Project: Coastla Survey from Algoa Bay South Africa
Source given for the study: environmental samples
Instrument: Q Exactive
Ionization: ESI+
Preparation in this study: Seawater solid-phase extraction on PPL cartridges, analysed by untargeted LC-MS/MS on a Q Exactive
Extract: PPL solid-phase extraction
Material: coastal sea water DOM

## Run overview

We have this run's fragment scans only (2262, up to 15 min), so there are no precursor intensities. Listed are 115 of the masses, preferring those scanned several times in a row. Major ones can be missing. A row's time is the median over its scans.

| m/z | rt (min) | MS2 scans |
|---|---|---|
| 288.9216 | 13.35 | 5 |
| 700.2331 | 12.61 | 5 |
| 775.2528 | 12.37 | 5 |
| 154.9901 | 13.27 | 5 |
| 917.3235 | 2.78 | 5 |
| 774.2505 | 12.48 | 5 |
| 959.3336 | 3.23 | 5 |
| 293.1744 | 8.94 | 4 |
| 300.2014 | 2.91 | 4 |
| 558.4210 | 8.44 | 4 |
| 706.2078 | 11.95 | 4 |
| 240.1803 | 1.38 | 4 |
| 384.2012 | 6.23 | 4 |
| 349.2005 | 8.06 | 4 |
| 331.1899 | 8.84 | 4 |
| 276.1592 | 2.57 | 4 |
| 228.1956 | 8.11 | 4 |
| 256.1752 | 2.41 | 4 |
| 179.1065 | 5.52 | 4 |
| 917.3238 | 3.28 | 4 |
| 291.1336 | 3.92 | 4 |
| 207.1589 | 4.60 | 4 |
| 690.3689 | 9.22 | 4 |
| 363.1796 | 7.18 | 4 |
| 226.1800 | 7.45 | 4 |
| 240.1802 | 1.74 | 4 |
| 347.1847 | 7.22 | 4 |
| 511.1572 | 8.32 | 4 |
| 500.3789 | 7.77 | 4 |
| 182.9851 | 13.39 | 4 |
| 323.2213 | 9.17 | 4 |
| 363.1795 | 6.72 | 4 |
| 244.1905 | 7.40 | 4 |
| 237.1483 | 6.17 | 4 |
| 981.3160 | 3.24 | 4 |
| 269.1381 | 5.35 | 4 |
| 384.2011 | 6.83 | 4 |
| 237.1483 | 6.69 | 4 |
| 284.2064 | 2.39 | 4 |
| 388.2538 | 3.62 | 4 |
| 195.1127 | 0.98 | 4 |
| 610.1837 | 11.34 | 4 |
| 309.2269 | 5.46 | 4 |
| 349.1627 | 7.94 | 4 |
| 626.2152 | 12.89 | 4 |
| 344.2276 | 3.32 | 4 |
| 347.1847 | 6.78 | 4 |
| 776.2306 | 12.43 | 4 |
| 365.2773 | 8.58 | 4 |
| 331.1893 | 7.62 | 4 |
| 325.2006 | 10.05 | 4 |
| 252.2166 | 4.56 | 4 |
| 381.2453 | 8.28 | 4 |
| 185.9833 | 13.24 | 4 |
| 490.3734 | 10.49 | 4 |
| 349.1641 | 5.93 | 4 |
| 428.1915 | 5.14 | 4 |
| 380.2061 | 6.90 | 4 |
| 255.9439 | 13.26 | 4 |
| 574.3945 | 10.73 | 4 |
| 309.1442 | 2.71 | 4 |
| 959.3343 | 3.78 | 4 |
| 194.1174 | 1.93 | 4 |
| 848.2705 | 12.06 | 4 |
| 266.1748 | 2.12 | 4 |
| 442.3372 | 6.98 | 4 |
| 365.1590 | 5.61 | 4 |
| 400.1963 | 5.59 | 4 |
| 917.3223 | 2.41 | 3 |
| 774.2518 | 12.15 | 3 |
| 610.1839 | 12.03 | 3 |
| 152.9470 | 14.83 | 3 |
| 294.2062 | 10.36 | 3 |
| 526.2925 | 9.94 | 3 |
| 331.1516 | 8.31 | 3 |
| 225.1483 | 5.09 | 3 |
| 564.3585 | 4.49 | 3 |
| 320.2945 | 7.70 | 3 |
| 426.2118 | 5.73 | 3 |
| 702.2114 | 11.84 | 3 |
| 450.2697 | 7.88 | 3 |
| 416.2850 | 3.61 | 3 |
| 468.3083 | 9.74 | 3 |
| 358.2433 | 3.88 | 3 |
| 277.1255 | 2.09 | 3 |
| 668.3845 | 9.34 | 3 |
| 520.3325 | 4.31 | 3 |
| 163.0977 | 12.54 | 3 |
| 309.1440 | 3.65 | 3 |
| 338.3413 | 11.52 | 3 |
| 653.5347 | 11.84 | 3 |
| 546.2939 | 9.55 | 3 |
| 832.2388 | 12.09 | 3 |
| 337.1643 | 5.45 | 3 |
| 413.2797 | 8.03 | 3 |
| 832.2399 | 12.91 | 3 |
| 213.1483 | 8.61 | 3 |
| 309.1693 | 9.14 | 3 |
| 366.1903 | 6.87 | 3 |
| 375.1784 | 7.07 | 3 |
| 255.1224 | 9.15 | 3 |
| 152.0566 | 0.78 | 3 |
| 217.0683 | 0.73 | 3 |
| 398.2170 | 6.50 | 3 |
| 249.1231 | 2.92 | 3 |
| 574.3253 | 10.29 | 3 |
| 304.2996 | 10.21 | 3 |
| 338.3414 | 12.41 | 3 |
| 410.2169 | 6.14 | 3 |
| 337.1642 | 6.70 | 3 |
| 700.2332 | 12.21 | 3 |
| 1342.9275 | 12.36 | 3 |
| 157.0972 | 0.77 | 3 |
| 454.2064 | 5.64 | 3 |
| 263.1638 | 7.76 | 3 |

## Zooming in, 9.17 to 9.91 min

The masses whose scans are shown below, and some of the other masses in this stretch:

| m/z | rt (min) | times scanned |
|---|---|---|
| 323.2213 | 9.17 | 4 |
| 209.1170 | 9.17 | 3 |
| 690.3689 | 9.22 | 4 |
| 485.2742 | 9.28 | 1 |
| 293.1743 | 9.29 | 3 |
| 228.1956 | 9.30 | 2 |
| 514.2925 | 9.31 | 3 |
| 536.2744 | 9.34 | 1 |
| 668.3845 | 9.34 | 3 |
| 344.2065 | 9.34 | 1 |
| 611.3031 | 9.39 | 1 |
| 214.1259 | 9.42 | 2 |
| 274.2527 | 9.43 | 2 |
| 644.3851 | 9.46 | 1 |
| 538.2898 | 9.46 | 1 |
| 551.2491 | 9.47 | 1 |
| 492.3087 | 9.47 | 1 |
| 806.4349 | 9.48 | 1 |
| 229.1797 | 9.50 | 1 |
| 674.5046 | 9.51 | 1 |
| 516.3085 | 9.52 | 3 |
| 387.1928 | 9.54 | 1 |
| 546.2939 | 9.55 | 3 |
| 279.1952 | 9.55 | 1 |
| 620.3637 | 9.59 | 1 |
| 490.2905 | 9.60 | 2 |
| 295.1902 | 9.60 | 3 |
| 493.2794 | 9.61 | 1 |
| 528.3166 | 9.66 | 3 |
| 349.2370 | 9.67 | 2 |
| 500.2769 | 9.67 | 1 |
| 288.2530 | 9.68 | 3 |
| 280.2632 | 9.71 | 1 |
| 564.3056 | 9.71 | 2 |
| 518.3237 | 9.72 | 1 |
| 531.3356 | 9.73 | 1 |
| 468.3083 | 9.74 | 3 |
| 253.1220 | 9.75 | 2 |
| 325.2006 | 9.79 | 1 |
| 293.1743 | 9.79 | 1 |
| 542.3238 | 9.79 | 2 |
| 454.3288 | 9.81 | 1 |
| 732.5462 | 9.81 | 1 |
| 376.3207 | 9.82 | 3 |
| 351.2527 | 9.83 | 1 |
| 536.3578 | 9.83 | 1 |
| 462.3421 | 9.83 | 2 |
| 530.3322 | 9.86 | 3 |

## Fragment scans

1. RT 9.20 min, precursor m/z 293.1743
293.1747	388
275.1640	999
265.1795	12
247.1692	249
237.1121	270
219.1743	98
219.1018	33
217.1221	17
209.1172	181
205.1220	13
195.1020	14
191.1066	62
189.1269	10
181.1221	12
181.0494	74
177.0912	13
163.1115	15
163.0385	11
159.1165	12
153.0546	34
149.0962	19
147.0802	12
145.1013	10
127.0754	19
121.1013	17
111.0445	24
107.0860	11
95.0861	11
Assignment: Ion C17H25O4+, likely [M+H]+ of C17H24O4; structure open. Estimated probability 0.80.
Assigned peaks:
181.0494 C9H9O4+
191.1066 C12H15O2+
209.1172 C12H17O3+ (C5H8O lost)
219.1743 C15H23O+ (C2H2O3 lost)
237.1121 C13H17O4+ (C4H8 lost)
247.1692 C16H23O2+ (CH2O2 lost)
275.1640 C17H23O3+ (H2O lost)
293.1747 C17H25O4+ precursor

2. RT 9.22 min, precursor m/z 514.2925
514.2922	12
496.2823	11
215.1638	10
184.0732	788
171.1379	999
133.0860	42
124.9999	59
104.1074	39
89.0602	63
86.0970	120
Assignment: Lipid: LPC 18:5 (C26H44NO7P, [M+H]+). Double-bond position and branching are not determined.
Assigned peaks:
86.0970 C5H12N+
124.9999 C2H6O4P+
171.1379 C10H19O2+
184.0732 C5H15NO4P+
514.2922 C26H45NO7P+ precursor

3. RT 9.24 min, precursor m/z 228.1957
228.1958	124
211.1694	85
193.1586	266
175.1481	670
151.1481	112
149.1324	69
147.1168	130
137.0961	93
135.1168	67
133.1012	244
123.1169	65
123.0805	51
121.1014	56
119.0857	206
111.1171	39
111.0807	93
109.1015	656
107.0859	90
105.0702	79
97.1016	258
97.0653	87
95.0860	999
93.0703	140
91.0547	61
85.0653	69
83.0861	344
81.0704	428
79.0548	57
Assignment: Composition C13H26NO2+; not identified further. Estimated probability 1.00.
Assigned peaks:
79.0548 C6H7+
81.0704 C6H9+
83.0861 C6H11+
85.0653 C5H9O+
91.0547 C7H7+
93.0703 C7H9+
95.0860 C7H11+
97.0653 C6H9O+
97.1016 C7H13+
105.0702 C8H9+
107.0859 C8H11+
109.1015 C8H13+
111.0807 C7H11O+
119.0857 C9H11+
121.1014 C9H13+
123.0805 C8H11O+
123.1169 C9H15+
133.1012 C10H13+
135.1168 C10H15+
147.1168 C11H15+
149.1324 C11H17+
151.1481 C11H19+ (C2H7NO2 lost)
175.1481 C13H19+ (2 H2O + NH3 lost)
193.1586 C13H21O+ (H2O + NH3 lost)
211.1694 C13H23O2+ (NH3 lost)
228.1958 C13H26NO2+ precursor

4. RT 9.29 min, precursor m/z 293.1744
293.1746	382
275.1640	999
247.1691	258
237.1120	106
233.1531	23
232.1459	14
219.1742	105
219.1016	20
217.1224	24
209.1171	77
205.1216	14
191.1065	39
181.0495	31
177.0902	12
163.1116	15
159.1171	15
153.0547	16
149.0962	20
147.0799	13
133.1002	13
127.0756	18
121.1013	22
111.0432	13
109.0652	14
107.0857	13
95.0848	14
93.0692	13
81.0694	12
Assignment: Ion C17H25O4+, likely [M+H]+ of C17H24O4; structure open. Estimated probability 0.82.
Assigned peaks:
209.1171 C12H17O3+ (C5H8O lost)
219.1742 C15H23O+ (C2H2O3 lost)
237.1120 C13H17O4+ (C4H8 lost)
247.1691 C16H23O2+ (CH2O2 lost)
275.1640 C17H23O3+ (H2O lost)
293.1746 C17H25O4+ precursor

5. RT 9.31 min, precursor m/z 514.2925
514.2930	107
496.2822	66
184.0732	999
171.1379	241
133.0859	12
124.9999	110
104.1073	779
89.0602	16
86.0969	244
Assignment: Level 3: LPC 18:5 | C26H44NO7P | [M+H]+.
Assigned peaks:
86.0969 C5H12N+
104.1073 C5H14NO+
124.9999 C2H6O4P+
171.1379 C10H19O2+
184.0732 C5H15NO4P+
496.2822 C26H43NO6P+ (H2O lost)
514.2930 C26H45NO7P+ precursor

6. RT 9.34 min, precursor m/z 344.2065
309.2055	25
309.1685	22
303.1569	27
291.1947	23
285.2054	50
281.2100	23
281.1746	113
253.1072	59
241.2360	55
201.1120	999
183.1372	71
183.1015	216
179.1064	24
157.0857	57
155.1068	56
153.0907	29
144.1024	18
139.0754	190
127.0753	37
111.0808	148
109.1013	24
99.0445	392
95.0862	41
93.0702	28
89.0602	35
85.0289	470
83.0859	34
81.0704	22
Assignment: Fragments are those of a acylcarnitine. Mass fits CAR 10:2;O2, C17H29NO6, as [M+H]+.
Assigned peaks:
85.0289 C4H5O2+
95.0862 C7H11+
99.0445 C5H7O2+
111.0808 C7H11O+
139.0754 C8H11O2+
155.1068 C9H15O2+
157.0857 C8H13O3+
183.1015 C10H15O3+
201.1120 C10H17O4+
281.1746 C16H25O4+ (CH5NO2 lost)

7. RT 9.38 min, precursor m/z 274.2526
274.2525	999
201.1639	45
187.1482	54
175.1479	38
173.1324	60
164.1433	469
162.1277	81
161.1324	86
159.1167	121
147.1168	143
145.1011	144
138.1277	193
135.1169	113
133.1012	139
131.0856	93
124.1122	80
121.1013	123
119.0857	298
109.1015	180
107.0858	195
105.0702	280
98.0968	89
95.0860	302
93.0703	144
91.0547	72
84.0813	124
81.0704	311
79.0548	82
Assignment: Ion C19H32N+, likely [M+H]+ of C19H31N; structure open. Estimated probability 0.75.
Assigned peaks:
79.0548 C6H7+
81.0704 C6H9+
84.0813 C5H10N+
91.0547 C7H7+
93.0703 C7H9+
95.0860 C7H11+
98.0968 C6H12N+
105.0702 C8H9+
107.0858 C8H11+
109.1015 C8H13+
119.0857 C9H11+
121.1013 C9H13+
124.1122 C8H14N+
131.0856 C10H11+
133.1012 C10H13+
135.1169 C10H15+
138.1277 C9H16N+
145.1011 C11H13+
147.1168 C11H15+
159.1167 C12H15+
161.1324 C12H17+
162.1277 C11H16N+
164.1433 C11H18N+
173.1324 C13H17+
175.1479 C13H19+ (C6H13N lost)
187.1482 C14H19+ (C5H13N lost)
201.1639 C15H21+ (C4H11N lost)
274.2525 C19H32N+ precursor

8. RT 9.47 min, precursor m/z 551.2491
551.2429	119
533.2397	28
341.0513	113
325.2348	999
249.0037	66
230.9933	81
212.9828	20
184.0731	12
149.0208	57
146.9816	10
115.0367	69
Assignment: Probably SQMG 14:0, C23H44O11S, as [M+Na]+. Estimated probability 0.80.
Assigned peaks:
115.0367 C3H8NaO3+
325.2348 C17H34NaO4+
341.0513 C9H18NaO10S+

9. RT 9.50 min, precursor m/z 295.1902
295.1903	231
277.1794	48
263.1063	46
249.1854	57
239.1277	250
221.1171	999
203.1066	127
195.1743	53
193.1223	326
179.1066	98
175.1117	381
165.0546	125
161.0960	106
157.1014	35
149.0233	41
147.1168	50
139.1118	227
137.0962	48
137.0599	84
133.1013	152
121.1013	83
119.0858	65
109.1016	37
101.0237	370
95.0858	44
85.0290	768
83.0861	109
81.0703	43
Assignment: Ion C17H27O4+, likely [M+H]+ of C17H26O4; structure open. Estimated probability 0.86.
Assigned peaks:
81.0703 C6H9+
83.0861 C6H11+
85.0290 C4H5O2+
95.0858 C7H11+
101.0237 C4H5O3+
119.0858 C9H11+
121.1013 C9H13+
133.1013 C10H13+
137.0599 C8H9O2+
137.0962 C9H13O+
139.1118 C9H15O+
147.1168 C11H15+
149.0233 C8H5O3+
161.0960 C11H13O+
165.0546 C9H9O3+
175.1117 C12H15O+
179.1066 C11H15O2+
193.1223 C12H17O2+
195.1743 C13H23O+
221.1171 C13H17O3+ (C4H10O lost)
239.1277 C13H19O4+ (C4H8 lost)
249.1854 C16H25O2+ (CH2O2 lost)
295.1903 C17H27O4+ precursor

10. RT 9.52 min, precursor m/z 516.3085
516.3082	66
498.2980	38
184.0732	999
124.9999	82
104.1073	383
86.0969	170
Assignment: Lipid: LPC 18:4 (C26H46NO7P, [M+H]+).
Assigned peaks:
86.0969 C5H12N+
104.1073 C5H14NO+
124.9999 C2H6O4P+
184.0732 C5H15NO4P+
516.3082 C26H47NO7P+ precursor

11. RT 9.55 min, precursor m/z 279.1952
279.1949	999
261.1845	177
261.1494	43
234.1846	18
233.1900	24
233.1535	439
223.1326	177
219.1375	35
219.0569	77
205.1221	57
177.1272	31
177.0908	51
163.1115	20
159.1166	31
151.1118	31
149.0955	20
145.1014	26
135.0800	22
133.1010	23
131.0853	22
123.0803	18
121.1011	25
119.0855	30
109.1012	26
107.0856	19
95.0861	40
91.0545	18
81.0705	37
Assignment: Ion C17H27O3+, likely [M+H]+ of C17H26O3; structure open. Estimated probability 0.87.
Assigned peaks:
81.0705 C6H9+
91.0545 C7H7+
95.0861 C7H11+
107.0856 C8H11+
109.1012 C8H13+
119.0855 C9H11+
121.1011 C9H13+
123.0803 C8H11O+
131.0853 C10H11+
133.1010 C10H13+
135.0800 C9H11O+
145.1014 C11H13+
151.1118 C10H15O+
159.1166 C12H15+
163.1115 C11H15O+
177.0908 C11H13O2+
177.1272 C12H17O+
205.1221 C13H17O2+ (C4H10O lost)
223.1326 C13H19O3+ (C4H8 lost)
233.1535 C15H21O2+ (C2H6O lost)
233.1900 C16H25O+ (CH2O2 lost)
279.1949 C17H27O3+ precursor

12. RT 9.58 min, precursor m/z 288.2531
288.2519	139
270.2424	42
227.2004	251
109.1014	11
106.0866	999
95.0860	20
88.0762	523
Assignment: Lauryl diethanolamide, CCCCCCCCCCCC(=O)N(CCO)CCO or a close isomer (C16H33NO3, [M+H]+). Estimated probability 0.99.
Possible structures for C16H33NO3 [M+H]+ (probability):
Lauryl diethanolamide, CCCCCCCCCCCC(=O)N(CCO)CCO: 0.16
not listed: 0.84
Assigned peaks:
88.0762 C4H10NO+
106.0866 C4H12NO2+
227.2004 C14H27O2+ (C2H7NO lost)
288.2519 C16H34NO3+ precursor

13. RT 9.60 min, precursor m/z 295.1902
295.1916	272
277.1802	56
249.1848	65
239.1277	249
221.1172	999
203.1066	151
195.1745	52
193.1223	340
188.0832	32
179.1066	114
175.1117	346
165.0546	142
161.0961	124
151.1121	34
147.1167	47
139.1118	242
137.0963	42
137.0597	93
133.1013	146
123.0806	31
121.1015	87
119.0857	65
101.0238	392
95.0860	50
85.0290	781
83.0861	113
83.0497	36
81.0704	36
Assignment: Ion C17H27O4+, likely [M+H]+ of C17H26O4; structure open. Estimated probability 0.86.
Assigned peaks:
83.0861 C6H11+
85.0290 C4H5O2+
95.0860 C7H11+
101.0238 C4H5O3+
119.0857 C9H11+
121.1015 C9H13+
133.1013 C10H13+
137.0597 C8H9O2+
137.0963 C9H13O+
139.1118 C9H15O+
147.1167 C11H15+
161.0961 C11H13O+
165.0546 C9H9O3+
175.1117 C12H15O+
179.1066 C11H15O2+
193.1223 C12H17O2+
195.1745 C13H23O+
221.1172 C13H17O3+ (C4H10O lost)
239.1277 C13H19O4+ (C4H8 lost)
249.1848 C16H25O2+ (CH2O2 lost)
277.1802 C17H25O3+ (H2O lost)
295.1916 C17H27O4+ precursor

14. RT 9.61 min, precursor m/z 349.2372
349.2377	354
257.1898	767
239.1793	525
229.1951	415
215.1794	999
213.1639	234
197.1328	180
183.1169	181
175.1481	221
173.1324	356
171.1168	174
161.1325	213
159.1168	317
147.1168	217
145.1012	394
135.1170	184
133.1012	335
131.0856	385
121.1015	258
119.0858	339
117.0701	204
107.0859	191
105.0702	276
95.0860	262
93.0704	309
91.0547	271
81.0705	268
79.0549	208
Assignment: Composition C21H33O4+; not identified further. Estimated probability 1.00.
Assigned peaks:
79.0549 C6H7+
81.0705 C6H9+
91.0547 C7H7+
93.0704 C7H9+
95.0860 C7H11+
105.0702 C8H9+
107.0859 C8H11+
117.0701 C9H9+
119.0858 C9H11+
121.1015 C9H13+
131.0856 C10H11+
133.1012 C10H13+
135.1170 C10H15+
145.1012 C11H13+
147.1168 C11H15+
159.1168 C12H15+
161.1325 C12H17+
171.1168 C13H15+
173.1324 C13H17+
175.1481 C13H19+
183.1169 C14H15+
213.1639 C16H21+
215.1794 C16H23+
229.1951 C17H25+
239.1793 C18H23+
257.1898 C18H25O+ (C3H8O3 lost)
349.2377 C21H33O4+ precursor

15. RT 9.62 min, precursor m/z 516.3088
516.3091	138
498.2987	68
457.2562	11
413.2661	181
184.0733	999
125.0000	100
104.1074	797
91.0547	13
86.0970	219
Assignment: Lipid: LPC 18:4 (C26H46NO7P, [M+H]+).
Assigned peaks:
86.0970 C5H12N+
104.1074 C5H14NO+
125.0000 C2H6O4P+
184.0733 C5H15NO4P+
413.2661 C19H42O7P+
498.2987 C26H45NO6P+ (H2O lost)
516.3091 C26H47NO7P+ precursor

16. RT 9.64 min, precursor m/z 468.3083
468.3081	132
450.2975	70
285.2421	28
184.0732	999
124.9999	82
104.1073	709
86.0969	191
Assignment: Lipid: LPC 14:0 (C22H46NO7P, [M+H]+).
Assigned peaks:
86.0969 C5H12N+
104.1073 C5H14NO+
124.9999 C2H6O4P+
184.0732 C5H15NO4P+
450.2975 C22H45NO6P+ (H2O lost)
468.3081 C22H47NO7P+ precursor

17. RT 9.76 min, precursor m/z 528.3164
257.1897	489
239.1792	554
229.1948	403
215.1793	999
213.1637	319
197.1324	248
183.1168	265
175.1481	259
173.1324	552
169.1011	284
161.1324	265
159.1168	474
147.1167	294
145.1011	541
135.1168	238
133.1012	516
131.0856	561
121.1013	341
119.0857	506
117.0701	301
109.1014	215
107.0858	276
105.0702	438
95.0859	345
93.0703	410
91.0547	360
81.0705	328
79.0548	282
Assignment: Tentative composition C27H46NO9+. Estimated probability 0.60.
Assigned peaks:
79.0548 C6H7+
81.0705 C6H9+
91.0547 C7H7+
93.0703 C7H9+
95.0859 C7H11+
105.0702 C8H9+
107.0858 C8H11+
109.1014 C8H13+
117.0701 C9H9+
119.0857 C9H11+
121.1013 C9H13+
131.0856 C10H11+
133.1012 C10H13+
135.1168 C10H15+
145.1011 C11H13+
147.1167 C11H15+
159.1168 C12H15+
161.1324 C12H17+
169.1011 C13H13+
173.1324 C13H17+
175.1481 C13H19+
183.1168 C14H15+
197.1324 C15H17+
213.1637 C16H21+
215.1793 C16H23+
229.1948 C17H25+
239.1792 C18H23+
257.1897 C18H25O+

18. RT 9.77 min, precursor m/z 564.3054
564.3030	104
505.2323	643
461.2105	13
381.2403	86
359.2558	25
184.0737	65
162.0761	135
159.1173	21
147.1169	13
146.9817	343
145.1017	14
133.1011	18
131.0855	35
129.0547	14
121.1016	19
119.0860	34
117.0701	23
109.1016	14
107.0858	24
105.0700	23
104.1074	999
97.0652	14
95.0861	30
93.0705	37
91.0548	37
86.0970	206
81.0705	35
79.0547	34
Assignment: Probably LPC 20:5, C28H48NO7P, as [M+Na]+. Estimated probability 0.72.
Assigned peaks:
86.0970 C5H12N+
104.1074 C5H14NO+
146.9817 C2H5NaO4P+
162.0761 C6H12NO4+
505.2323 C25H39NaO7P+ (C3H9N lost)
564.3030 C28H48NNaO7P+ precursor

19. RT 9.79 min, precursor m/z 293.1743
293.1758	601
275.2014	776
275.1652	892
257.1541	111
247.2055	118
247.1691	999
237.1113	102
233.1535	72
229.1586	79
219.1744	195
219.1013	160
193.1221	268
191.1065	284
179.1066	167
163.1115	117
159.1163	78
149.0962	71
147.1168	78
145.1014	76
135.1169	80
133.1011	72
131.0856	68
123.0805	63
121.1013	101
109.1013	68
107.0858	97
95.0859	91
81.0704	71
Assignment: Ion C17H25O4+, likely [M+H]+ of C17H24O4; structure open. Estimated probability 0.86.
Assigned peaks:
81.0704 C6H9+
95.0859 C7H11+
107.0858 C8H11+
109.1013 C8H13+
121.1013 C9H13+
123.0805 C8H11O+
131.0856 C10H11+
133.1011 C10H13+
135.1169 C10H15+
145.1014 C11H13+
147.1168 C11H15+
149.0962 C10H13O+
159.1163 C12H15+
163.1115 C11H15O+
179.1066 C11H15O2+
191.1065 C12H15O2+
193.1221 C12H17O2+
219.1013 C13H15O3+ (C4H10O lost)
219.1744 C15H23O+ (C2H2O3 lost)
229.1586 C16H21O+ (CH2O2 + H2O lost)
233.1535 C15H21O2+ (C2H4O2 lost)
247.1691 C16H23O2+ (CH2O2 lost)
257.1541 C17H21O2+ (2 H2O lost)
275.1652 C17H23O3+ (H2O lost)
293.1758 C17H25O4+ precursor

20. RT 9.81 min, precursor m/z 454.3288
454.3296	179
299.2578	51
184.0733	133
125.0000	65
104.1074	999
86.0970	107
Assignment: Probably LPC O-14:0, C22H48NO6P, as [M+H]+. Estimated probability 0.80.
Assigned peaks:
86.0970 C5H12N+
104.1074 C5H14NO+
125.0000 C2H6O4P+
184.0733 C5H15NO4P+
299.2578 C18H35O3+
454.3296 C22H49NO6P+ precursor

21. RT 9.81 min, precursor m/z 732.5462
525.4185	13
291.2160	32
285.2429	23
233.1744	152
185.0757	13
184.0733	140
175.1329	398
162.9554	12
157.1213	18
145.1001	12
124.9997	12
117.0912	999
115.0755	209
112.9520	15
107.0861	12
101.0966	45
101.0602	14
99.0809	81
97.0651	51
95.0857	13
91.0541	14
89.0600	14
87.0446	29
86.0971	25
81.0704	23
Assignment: [M+NH4]+ of C36H74O13, probably PPG (12), CC(O)COC(C)COC(C)COC(C)COC(C)COC(C)COC(C)COC(C)COC(C)COC(C)COC(C)COC(C)CO. Estimated probability 0.88. Likely class: Organooxygen compounds.
Possible structures for C36H74O13 [M+NH4]+ (probability):
PPG (12), CC(O)COC(C)COC(C)COC(C)COC(C)COC(C)COC(C)COC(C)COC(C)COC(C)COC(C)COC(C)CO: 0.88
not listed: 0.12
Assigned peaks:
97.0651 C6H9O+
99.0809 C6H11O+
101.0966 C6H13O+
115.0755 C6H11O2+
117.0912 C6H13O2+
175.1329 C9H19O3+
233.1744 C12H25O4+

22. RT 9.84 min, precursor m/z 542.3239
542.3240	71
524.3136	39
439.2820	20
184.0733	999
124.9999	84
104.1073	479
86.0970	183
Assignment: Elutes with scan 18, and the two masses fit one molecule, C28H48NO7P, as [M+Na]+ there and [M+H]+ here. Fragments are those of a lysophosphatidylcholine. Mass fits LPC 20:5, C28H48NO7P, as [M+H]+. Double-bond position and branching are not determined.
Assigned peaks:
86.0970 C5H12N+
104.1073 C5H14NO+
124.9999 C2H6O4P+
184.0733 C5H15NO4P+
542.3240 C28H49NO7P+ precursor

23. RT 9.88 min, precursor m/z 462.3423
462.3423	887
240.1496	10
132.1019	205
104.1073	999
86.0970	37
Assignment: Tentatively LDGCC 14:0, CCCCCCCCCCCCCC(=O)OCC(O)COC(OCC[N+](C)(C)C)C(=O)[O-] or a related isomer (C24H47NO7, [M+H]+). Estimated probability 0.63.
Assigned peaks:
104.1073 C5H14NO+
132.1019 C6H14NO2+
462.3423 C24H48NO7+ precursor

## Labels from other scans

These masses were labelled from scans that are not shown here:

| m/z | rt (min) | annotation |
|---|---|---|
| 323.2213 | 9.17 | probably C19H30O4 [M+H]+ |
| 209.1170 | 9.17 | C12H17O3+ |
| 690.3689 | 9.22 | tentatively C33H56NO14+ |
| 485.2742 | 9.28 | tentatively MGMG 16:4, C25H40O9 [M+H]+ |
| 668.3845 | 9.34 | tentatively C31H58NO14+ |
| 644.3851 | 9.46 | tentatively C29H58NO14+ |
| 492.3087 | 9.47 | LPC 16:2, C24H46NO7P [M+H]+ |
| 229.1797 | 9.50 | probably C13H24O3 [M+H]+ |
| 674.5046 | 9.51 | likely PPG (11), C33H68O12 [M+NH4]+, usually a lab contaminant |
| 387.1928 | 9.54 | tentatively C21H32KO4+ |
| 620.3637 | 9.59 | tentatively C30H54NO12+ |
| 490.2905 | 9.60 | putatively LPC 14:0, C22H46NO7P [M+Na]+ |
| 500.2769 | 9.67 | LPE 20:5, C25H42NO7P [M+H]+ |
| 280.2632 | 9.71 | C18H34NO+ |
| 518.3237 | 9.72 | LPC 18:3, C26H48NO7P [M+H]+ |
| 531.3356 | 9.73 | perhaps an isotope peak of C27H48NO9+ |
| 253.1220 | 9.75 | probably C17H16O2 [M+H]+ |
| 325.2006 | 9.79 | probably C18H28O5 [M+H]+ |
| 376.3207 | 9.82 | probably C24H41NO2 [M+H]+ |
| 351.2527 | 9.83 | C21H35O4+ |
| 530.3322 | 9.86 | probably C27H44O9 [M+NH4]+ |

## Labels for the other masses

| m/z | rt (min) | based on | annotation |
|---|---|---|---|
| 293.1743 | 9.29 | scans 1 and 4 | probably C17H24O4 [M+H]+ |
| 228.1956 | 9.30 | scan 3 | C13H26NO2+ |
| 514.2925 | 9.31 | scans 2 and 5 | LPC 18:5, C26H44NO7P [M+H]+ |
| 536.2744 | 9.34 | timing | probably [M+Na]+ of the molecule that gives 514.2925 (LPC 18:5) |
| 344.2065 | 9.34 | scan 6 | CAR 10:2;O2, C17H29NO6 [M+H]+ |
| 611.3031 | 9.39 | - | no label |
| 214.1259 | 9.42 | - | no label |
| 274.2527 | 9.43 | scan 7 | probably C19H31N [M+H]+ |
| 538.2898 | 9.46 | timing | probably [M+Na]+ of the molecule that gives 516.3085 (LPC 18:4) |
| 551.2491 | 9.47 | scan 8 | likely SQMG 14:0, C23H44O11S [M+Na]+ |
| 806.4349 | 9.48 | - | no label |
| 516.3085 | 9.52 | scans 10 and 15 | LPC 18:4, C26H46NO7P [M+H]+ |
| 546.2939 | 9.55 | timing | probably [M+NH4]+ of the molecule that gives 551.2491 (likely SQMG 14:0) |
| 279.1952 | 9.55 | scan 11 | probably C17H26O3 [M+H]+ |
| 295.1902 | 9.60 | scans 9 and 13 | probably C17H26O4 [M+H]+ |
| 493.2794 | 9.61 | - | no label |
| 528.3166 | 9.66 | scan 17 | tentatively C27H46NO9+ |
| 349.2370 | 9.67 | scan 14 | C21H33O4+ |
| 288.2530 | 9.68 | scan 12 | Lauryl diethanolamide or an isomer, C16H33NO3 [M+H]+, usually a lab contaminant |
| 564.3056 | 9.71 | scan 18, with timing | probably [M+Na]+ of the molecule that gives 542.3238 (LPC 20:5) |
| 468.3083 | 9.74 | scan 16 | LPC 14:0, C22H46NO7P [M+H]+ |
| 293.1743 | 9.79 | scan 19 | probably C17H24O4 [M+H]+ |
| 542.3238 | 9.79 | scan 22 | LPC 20:5, C28H48NO7P [M+H]+ |
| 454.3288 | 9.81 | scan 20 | likely LPC O-14:0, C22H48NO6P [M+H]+ |
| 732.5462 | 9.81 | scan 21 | likely PPG (12), C36H74O13 [M+NH4]+, usually a lab contaminant |
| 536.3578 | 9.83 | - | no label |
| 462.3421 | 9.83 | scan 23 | tentatively LDGCC 14:0 or an isomer, C24H47NO7 [M+H]+ |

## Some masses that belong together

- At 9.31 min, 2 masses probably come from one molecule, LPC 18:5 (C26H44NO7P): 514.2925 [M+H]+ and 536.2744 [M+Na]+.
- At 9.47 min, 2 masses probably come from one molecule, likely SQMG 14:0 (C23H44O11S): 551.2491 [M+Na]+ and 546.2939 [M+NH4]+.
- At 9.52 min, 2 masses probably come from one molecule, LPC 18:4 (C26H46NO7P): 516.3085 [M+H]+ and 538.2898 [M+Na]+.
- At 9.79 min, 2 masses probably come from one molecule, LPC 20:5 (C28H48NO7P): 542.3238 [M+H]+ and 564.3056 [M+Na]+.